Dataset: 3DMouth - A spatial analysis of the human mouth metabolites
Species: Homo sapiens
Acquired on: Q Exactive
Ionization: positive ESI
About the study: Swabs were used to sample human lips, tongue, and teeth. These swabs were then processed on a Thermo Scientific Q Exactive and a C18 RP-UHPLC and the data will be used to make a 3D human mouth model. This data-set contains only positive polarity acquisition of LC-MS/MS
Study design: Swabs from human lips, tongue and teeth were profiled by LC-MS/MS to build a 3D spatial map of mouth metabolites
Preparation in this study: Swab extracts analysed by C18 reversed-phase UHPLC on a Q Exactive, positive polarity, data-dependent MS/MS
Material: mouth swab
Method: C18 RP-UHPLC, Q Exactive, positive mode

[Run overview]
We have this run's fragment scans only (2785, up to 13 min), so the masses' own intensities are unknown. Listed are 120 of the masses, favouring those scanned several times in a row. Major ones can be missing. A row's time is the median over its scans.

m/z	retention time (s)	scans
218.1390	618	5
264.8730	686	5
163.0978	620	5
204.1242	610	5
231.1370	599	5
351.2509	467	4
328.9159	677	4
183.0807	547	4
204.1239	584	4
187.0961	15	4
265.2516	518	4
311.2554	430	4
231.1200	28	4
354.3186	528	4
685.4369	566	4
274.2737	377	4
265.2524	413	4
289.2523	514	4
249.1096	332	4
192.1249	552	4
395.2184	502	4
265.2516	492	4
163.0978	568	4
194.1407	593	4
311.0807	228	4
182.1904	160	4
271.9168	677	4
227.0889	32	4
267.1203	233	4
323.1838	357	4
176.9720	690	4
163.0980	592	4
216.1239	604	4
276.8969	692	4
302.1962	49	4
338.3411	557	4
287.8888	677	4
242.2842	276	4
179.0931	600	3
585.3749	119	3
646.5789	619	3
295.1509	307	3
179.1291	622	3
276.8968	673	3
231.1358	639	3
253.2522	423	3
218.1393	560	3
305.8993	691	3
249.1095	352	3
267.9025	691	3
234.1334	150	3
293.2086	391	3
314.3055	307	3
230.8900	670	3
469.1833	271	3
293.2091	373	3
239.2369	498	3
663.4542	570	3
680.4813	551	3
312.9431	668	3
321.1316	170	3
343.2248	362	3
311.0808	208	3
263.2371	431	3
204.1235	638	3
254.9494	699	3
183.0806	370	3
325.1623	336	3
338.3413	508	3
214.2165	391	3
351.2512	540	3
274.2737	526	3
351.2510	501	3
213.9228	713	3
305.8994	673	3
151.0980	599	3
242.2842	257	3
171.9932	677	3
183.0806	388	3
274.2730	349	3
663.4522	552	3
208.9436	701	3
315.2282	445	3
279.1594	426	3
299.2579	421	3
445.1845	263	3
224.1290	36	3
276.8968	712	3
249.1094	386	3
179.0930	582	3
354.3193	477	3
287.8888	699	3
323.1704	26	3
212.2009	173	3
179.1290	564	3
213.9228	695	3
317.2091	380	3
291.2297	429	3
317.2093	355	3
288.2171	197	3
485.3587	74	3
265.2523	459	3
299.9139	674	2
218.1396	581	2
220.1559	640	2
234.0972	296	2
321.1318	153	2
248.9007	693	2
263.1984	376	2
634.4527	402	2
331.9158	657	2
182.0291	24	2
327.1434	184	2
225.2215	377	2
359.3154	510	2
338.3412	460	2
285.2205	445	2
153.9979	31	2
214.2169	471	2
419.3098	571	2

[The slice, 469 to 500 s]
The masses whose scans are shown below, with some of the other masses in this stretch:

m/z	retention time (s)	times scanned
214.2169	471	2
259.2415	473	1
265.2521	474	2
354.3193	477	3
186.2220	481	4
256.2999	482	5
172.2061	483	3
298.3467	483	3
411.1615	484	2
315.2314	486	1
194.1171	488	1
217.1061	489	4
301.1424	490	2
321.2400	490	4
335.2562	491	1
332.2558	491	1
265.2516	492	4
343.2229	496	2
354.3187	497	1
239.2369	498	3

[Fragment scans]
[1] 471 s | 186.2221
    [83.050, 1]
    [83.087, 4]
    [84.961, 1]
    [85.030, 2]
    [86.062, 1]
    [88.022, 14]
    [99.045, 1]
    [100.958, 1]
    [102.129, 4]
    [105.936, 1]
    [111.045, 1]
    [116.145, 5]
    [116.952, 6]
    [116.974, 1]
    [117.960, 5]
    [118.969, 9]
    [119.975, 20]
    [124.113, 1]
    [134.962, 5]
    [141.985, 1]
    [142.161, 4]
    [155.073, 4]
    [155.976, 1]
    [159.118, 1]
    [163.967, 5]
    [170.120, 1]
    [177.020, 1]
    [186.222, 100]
Tentative composition C12H28N+. This scan alone may not settle the call.

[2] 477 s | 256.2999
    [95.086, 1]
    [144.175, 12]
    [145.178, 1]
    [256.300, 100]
The ion is C17H38N+. Confidence 1.00. Likely class: Organonitrogen compounds.

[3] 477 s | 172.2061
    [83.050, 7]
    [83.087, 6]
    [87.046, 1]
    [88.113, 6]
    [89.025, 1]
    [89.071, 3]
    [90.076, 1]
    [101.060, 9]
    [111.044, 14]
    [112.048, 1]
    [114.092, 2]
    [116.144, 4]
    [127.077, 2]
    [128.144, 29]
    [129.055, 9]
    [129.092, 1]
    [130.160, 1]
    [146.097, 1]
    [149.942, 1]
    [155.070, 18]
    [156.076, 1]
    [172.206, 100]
Tentative composition C11H26N+. This spectrum alone may not be enough to confirm it.

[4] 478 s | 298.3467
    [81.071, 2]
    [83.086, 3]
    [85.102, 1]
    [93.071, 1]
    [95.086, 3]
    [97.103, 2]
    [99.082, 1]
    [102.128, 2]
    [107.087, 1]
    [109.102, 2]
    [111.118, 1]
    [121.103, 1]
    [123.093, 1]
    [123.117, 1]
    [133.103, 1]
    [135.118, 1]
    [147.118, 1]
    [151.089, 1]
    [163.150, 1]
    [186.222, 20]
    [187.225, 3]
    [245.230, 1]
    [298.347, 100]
The ion is C20H44N+. Confidence 0.97. Likely class: Organonitrogen compounds.

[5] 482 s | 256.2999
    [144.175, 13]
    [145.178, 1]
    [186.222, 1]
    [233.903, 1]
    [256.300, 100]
The ion is C17H38N+. Confidence 1.00. Likely class: Organonitrogen compounds.

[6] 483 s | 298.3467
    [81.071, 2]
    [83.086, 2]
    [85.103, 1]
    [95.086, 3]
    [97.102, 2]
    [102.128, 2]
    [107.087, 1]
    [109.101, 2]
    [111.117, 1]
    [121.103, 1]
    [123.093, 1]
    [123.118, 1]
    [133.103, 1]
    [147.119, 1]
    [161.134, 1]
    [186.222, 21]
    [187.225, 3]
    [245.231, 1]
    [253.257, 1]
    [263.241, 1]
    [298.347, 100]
The ion is C20H44N+. Confidence 0.97.

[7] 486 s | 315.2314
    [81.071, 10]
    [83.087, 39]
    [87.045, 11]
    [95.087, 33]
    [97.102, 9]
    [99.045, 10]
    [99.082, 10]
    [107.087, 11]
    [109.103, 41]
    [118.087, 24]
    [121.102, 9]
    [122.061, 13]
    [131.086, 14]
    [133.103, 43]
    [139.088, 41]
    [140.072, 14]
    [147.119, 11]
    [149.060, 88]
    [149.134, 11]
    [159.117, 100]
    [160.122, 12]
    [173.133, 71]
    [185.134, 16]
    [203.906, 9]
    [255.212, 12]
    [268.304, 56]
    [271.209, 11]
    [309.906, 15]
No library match. Formula: undetermined. Mass differences fit C2H4O2 to 255.212. Small ions: 173.133 C13H17+, 139.088 C7H11N2O+, 133.103 C10H13+, 109.103 C8H13+, 83.087 C6H11+.

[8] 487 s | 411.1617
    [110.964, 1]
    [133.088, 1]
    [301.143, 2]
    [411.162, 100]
Tentative composition C18H28NaO9+. Another ion of the same compound would help confirm this.

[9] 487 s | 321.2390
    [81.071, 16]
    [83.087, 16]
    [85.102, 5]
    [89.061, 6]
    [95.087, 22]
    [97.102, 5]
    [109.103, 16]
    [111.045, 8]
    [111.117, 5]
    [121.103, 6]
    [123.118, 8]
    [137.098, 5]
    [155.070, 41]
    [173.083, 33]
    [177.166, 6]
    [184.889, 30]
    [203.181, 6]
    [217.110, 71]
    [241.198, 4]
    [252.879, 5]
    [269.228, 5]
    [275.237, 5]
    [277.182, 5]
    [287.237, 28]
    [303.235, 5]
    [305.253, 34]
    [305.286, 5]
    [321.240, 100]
Tentative composition C18H34NaO3+. This scan alone may not settle the call.

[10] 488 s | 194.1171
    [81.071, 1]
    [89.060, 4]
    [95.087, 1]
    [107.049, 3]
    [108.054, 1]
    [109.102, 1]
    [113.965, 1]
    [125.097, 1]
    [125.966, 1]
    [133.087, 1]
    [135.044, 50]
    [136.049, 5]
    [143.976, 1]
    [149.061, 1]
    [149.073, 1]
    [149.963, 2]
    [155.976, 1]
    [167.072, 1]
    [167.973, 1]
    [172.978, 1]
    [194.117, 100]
The ion is C11H16NO2+. Confidence 0.99.

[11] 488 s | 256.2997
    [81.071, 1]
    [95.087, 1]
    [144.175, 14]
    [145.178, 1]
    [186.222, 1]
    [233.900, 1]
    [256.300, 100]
The ion is C17H38N+. Confidence 1.00. Likely class: Organonitrogen compounds.

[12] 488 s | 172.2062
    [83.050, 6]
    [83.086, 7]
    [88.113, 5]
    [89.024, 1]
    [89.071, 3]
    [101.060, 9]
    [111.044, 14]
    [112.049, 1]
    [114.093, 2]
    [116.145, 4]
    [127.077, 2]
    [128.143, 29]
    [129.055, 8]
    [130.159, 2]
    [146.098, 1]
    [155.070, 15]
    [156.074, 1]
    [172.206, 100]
Tentative composition C11H26N+. This spectrum alone may not be enough to confirm it.

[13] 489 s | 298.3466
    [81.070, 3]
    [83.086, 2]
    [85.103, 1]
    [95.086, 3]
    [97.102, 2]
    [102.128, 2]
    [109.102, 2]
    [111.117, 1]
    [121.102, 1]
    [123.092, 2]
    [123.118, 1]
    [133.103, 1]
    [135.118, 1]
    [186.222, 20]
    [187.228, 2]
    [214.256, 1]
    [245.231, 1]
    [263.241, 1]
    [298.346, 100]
The ion is C20H44N+. Confidence 0.97. Likely class: Organonitrogen compounds.

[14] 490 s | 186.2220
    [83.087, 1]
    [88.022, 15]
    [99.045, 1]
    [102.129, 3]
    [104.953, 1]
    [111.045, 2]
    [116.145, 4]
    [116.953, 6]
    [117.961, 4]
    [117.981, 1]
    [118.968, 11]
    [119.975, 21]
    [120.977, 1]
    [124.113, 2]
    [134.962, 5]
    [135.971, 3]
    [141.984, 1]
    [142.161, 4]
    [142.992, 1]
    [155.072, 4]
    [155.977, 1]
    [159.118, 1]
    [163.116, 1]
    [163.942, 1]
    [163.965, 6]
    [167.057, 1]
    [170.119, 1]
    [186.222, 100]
Tentative composition C12H28N+. This scan alone may not settle the call.

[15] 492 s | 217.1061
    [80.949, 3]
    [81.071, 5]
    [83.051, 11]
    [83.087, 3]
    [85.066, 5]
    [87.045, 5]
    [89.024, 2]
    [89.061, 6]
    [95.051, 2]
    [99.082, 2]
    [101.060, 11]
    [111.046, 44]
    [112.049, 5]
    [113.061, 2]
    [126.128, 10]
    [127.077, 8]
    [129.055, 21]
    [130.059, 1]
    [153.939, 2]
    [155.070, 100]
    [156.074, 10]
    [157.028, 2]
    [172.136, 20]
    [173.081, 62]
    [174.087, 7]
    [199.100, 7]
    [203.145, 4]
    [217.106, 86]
Tentatively Lactone G (AA-DEG), O=C1CCCCC(=O)OCCOCCO1 (C10H16O5, [M+H]+). Confidence 0.62.
Structure candidates for C10H16O5 [M+H]+, most likely first:
Lactone G (AA-DEG), O=C1CCCCC(=O)OCCOCCO1 (0.62)
something else (0.38)

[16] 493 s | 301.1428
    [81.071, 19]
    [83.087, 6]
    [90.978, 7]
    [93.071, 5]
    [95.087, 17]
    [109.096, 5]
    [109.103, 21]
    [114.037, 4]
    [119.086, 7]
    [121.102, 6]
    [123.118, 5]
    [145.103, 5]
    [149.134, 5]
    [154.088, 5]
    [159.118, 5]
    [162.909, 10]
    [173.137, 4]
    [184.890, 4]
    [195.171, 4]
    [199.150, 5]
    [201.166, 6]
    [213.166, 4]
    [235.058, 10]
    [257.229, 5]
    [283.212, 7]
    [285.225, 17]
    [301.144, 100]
Tentative composition C18H21O4+. This scan alone may not settle the call. Confidence 0.70.

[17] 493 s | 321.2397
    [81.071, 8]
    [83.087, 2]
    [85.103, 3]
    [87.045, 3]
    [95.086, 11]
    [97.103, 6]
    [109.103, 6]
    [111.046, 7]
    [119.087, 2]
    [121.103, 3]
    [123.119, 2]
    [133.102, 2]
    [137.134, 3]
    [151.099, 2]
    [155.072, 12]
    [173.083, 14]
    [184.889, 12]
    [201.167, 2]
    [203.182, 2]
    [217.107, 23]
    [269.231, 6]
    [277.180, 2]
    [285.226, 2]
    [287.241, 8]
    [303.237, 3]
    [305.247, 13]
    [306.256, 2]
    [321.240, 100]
Tentative composition C18H34NaO3+. This scan alone may not settle the call.

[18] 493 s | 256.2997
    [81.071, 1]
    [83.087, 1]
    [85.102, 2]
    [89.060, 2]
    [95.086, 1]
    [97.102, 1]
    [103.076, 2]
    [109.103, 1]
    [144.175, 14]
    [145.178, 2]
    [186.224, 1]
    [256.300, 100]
The ion is C17H38N+. Confidence 1.00. Likely class: Organonitrogen compounds.

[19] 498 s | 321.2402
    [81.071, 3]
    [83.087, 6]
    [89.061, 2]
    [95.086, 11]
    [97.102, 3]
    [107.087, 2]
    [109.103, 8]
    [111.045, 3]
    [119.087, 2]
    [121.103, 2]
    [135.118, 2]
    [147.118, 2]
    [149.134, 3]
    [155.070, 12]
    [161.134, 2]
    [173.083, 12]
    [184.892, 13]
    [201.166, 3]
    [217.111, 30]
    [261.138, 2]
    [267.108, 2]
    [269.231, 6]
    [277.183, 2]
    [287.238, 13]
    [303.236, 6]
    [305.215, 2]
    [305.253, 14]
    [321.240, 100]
Tentative composition C18H34NaO3+. This scan alone may not settle the call.

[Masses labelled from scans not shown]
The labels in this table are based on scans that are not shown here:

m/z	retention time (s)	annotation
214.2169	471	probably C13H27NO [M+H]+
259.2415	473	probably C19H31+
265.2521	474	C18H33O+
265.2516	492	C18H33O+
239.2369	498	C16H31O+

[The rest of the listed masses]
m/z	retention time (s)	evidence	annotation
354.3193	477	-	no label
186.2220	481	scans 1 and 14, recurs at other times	tentatively C12H28N+ (perhaps background, or a peak's tail)
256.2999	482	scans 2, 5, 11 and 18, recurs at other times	C17H38N+ (perhaps background, or a peak's tail)
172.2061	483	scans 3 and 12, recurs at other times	tentatively C11H26N+ (perhaps background, or a peak's tail)
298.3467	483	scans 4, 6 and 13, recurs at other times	C20H44N+ (perhaps background, or a peak's tail)
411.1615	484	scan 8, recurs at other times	tentatively C18H28NaO9+ (perhaps background, or a peak's tail)
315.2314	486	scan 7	no label
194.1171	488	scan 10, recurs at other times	C11H16NO2+ (perhaps background, or a peak's tail)
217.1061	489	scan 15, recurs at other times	tentatively Lactone G (AA-DEG), C10H16O5 [M+H]+, usually a lab contaminant (perhaps background, or a peak's tail)
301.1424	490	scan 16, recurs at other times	tentatively C18H21O4+ (perhaps background, or a peak's tail)
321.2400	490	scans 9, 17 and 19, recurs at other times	tentatively C18H34NaO3+ (perhaps background, or a peak's tail)
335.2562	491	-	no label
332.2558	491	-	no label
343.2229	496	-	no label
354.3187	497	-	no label